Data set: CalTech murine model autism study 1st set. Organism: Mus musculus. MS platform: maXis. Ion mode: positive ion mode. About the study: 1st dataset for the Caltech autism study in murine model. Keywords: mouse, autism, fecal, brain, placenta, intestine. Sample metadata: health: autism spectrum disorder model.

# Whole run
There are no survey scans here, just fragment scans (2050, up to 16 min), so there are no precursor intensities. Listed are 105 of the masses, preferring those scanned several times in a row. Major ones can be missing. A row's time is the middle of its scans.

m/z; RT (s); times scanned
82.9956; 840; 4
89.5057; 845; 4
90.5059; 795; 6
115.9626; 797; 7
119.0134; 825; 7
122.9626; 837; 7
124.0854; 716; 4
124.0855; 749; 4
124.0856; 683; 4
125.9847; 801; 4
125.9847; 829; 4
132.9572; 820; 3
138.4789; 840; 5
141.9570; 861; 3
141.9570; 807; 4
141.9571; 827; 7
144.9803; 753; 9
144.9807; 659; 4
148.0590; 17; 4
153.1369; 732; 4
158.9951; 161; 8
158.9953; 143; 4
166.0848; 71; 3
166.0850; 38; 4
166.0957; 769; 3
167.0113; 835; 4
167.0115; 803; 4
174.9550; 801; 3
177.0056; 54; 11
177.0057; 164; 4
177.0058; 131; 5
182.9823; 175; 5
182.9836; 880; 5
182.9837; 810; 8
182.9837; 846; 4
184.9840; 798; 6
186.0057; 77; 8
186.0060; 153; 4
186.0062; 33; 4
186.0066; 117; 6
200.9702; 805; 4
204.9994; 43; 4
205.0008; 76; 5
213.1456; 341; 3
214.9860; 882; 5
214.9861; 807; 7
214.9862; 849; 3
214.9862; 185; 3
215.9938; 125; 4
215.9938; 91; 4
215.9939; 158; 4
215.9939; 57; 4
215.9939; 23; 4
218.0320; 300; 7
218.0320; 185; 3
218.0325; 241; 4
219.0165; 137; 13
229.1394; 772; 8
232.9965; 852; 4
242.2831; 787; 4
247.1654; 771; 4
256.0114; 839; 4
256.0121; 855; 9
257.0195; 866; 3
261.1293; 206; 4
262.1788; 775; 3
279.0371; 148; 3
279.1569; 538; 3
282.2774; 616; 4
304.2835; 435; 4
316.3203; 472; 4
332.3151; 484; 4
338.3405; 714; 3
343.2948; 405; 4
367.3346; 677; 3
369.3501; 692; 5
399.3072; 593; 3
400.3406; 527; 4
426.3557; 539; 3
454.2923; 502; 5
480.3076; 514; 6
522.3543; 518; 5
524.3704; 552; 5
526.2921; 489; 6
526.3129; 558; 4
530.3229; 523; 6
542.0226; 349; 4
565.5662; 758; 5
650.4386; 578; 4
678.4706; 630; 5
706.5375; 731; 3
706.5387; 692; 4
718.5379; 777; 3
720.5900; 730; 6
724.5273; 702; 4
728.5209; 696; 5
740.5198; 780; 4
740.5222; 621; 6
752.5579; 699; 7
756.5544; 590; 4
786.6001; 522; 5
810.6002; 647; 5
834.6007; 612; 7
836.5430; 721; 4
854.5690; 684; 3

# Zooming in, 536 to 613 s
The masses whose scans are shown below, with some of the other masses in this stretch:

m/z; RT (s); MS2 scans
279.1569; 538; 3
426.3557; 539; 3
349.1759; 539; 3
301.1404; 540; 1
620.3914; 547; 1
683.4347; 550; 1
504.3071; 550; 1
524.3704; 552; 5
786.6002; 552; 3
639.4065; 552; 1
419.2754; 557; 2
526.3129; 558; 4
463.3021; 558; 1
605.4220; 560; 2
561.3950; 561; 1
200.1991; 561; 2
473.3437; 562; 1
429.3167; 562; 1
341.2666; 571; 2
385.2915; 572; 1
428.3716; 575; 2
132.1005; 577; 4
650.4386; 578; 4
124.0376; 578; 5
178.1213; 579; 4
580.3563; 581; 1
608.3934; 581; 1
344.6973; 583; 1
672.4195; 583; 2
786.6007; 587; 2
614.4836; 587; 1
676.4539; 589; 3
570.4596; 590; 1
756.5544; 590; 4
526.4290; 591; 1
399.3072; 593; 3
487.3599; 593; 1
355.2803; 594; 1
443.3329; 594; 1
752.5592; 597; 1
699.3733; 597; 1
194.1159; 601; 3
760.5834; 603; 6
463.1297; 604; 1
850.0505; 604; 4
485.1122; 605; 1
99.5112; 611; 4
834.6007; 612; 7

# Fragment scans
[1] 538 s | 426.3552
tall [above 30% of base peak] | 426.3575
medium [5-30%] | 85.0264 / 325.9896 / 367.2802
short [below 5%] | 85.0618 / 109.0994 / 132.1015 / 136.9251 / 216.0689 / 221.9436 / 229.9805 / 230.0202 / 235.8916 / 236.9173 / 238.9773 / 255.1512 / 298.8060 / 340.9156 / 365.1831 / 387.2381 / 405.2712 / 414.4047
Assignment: Best ion formula, uncertain: C25H48NO4+. A better scan would help confirm this.

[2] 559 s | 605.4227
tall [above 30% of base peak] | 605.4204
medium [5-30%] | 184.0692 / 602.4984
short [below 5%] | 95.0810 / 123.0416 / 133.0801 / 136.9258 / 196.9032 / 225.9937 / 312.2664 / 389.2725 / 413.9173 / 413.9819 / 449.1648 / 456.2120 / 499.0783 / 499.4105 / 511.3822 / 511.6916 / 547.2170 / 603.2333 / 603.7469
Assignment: Best ion formula, uncertain: C30H62NaO10+. Another ion of the same compound would help confirm this.

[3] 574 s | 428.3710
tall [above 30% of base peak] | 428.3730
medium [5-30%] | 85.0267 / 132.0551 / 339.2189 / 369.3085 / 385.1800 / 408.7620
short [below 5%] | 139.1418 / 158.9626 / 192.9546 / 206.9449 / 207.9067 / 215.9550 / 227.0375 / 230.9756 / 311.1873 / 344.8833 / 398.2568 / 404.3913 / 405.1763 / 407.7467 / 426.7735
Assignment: Best ion formula, uncertain: C25H50NO4+. A better scan would help confirm this.

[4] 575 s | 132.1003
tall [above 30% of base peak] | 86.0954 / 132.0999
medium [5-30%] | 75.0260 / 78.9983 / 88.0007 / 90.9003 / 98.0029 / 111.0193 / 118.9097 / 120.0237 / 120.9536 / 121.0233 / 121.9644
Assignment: Losses from the precursor: CH2O2 to 86.0954. No formula scored well. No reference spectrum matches.

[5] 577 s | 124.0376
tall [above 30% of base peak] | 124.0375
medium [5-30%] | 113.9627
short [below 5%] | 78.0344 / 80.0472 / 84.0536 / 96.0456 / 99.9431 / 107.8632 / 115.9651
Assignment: Losses from the precursor: CO2 to 80.0472. No formula scored well. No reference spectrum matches.

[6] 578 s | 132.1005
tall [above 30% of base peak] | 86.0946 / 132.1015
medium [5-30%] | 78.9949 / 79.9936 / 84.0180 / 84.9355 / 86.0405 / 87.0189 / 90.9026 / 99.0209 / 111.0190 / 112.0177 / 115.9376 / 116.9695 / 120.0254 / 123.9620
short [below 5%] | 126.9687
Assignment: Losses from the precursor: CH2O2 to 86.0946. No formula scored well. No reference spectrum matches.

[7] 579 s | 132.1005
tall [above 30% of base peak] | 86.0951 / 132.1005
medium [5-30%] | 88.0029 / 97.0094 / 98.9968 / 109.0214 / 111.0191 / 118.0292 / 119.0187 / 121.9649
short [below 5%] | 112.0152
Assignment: Losses from the precursor: CH2O2 to 86.0951. No formula scored well. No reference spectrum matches.

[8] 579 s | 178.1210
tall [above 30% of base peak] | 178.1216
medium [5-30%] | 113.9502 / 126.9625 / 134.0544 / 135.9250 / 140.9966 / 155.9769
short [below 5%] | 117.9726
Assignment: Best ion formula, uncertain: C11H16NO+. A better scan would help confirm this.

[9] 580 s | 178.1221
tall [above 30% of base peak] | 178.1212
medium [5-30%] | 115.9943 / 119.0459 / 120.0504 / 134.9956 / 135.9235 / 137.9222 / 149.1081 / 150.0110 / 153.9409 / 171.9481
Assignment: Best ion formula, uncertain: C11H16NO+. A better scan would help confirm this.

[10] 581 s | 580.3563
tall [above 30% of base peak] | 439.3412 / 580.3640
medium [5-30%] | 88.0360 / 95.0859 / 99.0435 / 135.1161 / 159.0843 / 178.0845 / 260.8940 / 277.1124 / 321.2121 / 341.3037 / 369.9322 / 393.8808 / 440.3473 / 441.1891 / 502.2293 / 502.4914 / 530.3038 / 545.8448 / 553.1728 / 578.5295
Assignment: No formula scored well. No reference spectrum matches.

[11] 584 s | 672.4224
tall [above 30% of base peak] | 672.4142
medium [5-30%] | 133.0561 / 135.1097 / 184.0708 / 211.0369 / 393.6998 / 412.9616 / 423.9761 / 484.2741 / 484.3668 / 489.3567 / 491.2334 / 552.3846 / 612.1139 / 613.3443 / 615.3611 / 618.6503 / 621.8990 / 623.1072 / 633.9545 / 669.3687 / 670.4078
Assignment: A weak lead: PC 25:1;O, C33H64NO9P, [M+Na]+.

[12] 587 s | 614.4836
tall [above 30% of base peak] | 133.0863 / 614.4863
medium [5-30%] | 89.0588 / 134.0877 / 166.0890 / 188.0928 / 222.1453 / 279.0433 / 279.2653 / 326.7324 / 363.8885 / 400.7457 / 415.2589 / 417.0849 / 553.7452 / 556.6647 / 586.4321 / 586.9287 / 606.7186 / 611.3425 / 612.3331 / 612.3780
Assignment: No formula scored well. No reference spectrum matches.

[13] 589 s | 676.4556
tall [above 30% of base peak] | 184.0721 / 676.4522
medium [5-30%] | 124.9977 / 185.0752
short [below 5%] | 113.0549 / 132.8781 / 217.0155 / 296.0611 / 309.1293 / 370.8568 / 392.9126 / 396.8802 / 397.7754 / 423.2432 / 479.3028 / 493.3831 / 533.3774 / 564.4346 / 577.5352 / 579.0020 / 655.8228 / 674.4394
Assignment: C35H67NO9P+; most likely C35H66NO9P as [M+H]+. No structure assigned.
Fragment ions:
- m/z 124.9977 C2H6O4P+
- m/z 184.0721 C5H15NO4P+
- m/z 493.3831 C30H53O5+
- m/z 676.4522 precursor

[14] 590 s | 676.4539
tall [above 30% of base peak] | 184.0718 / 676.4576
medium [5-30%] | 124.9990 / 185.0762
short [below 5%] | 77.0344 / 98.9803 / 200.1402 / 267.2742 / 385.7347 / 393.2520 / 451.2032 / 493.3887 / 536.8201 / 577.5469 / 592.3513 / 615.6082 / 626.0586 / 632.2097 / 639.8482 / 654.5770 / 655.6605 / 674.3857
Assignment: C35H67NO9P+; most likely C35H66NO9P as [M+H]+. No structure assigned. Likely class: Glycerophospholipids. A better scan would help confirm this.
Fragment ions:
- m/z 124.9990 C2H6O4P+
- m/z 184.0718 C5H15NO4P+

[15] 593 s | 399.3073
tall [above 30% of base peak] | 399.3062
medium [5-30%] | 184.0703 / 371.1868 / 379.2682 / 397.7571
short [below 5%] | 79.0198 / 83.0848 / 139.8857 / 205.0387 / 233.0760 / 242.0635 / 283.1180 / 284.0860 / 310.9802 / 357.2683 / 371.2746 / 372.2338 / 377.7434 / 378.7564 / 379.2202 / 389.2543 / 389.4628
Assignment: Losses from the precursor: C2H4 to 371.2746. No formula scored well. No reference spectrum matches.

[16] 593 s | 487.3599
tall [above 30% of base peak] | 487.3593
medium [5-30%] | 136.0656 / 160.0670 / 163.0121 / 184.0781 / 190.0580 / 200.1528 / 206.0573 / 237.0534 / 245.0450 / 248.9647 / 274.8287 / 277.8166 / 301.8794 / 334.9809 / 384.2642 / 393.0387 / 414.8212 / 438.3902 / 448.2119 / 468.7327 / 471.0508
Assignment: The ion is C25H52NaO7+. Another ion of the same compound would help confirm this.

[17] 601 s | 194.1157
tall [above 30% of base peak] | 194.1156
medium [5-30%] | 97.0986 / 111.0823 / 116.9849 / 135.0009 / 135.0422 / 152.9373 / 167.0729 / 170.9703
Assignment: The ion is C11H16NO2+. A better scan would help confirm this.

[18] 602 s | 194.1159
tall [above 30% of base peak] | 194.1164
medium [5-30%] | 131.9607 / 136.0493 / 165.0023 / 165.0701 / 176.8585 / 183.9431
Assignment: Best ion formula, uncertain: C11H16NO2+. A better scan would help confirm this.

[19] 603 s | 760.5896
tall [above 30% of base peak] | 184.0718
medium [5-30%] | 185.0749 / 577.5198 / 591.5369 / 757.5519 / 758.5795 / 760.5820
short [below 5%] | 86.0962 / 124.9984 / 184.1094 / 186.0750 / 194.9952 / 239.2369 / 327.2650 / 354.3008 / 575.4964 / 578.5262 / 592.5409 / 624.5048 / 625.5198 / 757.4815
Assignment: C42H83NO8P+; most likely C42H82NO8P as [M+H]+. No structure assigned.
Fragment ions:
- m/z 184.0718 C5H15NO4P+
- m/z 591.5369 C41H69NO+•

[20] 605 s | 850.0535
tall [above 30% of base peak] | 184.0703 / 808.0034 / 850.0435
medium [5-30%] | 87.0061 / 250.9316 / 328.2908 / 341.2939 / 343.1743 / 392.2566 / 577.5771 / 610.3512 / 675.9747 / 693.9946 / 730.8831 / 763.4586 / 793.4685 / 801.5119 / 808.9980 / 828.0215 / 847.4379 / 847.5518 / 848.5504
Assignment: Losses from the precursor: C3H6 to 808.0034. No formula scored well. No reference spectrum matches.

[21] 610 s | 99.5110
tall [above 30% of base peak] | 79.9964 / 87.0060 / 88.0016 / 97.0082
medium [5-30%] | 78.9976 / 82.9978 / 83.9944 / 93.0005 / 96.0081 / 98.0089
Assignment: No formula scored well. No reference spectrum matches.

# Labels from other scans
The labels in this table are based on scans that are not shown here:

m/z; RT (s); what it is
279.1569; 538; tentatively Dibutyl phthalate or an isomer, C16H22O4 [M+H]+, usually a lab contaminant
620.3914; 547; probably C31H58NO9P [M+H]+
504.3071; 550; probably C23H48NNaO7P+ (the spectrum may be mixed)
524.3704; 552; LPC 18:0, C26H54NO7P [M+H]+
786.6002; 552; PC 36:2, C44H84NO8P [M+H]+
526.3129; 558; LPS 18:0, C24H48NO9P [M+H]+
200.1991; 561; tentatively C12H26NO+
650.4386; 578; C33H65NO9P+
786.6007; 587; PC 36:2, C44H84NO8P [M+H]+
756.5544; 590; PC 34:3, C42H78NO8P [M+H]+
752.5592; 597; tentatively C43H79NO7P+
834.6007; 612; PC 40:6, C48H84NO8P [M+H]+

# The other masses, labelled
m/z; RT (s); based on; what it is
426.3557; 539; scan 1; tentatively C25H48NO4+
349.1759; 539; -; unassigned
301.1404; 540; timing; probably [M+Na]+ of the molecule that gives 279.1569 (tentatively Dibutyl phthalate or an isomer), usually a lab contaminant
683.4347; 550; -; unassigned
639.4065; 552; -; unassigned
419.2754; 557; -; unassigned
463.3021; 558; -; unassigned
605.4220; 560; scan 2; tentatively C30H62NaO10+
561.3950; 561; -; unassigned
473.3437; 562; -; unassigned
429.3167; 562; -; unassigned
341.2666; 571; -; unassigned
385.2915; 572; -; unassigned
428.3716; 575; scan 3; tentatively C25H50NO4+
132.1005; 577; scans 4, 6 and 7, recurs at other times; unassigned (perhaps background, or a peak's tail)
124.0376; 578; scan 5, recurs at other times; unassigned (perhaps background, or a peak's tail)
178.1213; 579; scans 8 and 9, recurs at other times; tentatively C11H16NO+ (perhaps background, or a peak's tail)
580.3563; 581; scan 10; unassigned
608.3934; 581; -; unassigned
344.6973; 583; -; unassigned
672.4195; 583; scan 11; tentatively PC 25:1;O, C33H64NO9P [M+Na]+
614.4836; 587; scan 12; unassigned
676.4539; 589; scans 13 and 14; probably C35H66NO9P [M+H]+
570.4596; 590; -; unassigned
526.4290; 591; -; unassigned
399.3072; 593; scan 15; unassigned
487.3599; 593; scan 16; probably C25H52NaO7+
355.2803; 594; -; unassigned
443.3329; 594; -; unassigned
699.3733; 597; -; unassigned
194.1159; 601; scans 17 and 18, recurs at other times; probably C11H16NO2+ (perhaps background, or a peak's tail)
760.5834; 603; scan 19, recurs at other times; probably C42H82NO8P [M+H]+ (perhaps background, or a peak's tail)
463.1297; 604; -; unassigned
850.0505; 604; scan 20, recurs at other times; unassigned (perhaps background, or a peak's tail)
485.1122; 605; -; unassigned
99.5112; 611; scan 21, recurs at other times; unassigned (perhaps background, or a peak's tail)

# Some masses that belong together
- At 538 s, 2 masses probably come from one molecule, tentatively Dibutyl phthalate or an isomer (C16H22O4), usually a lab contaminant: 279.1569 [M+H]+ and 301.1404 [M+Na]+.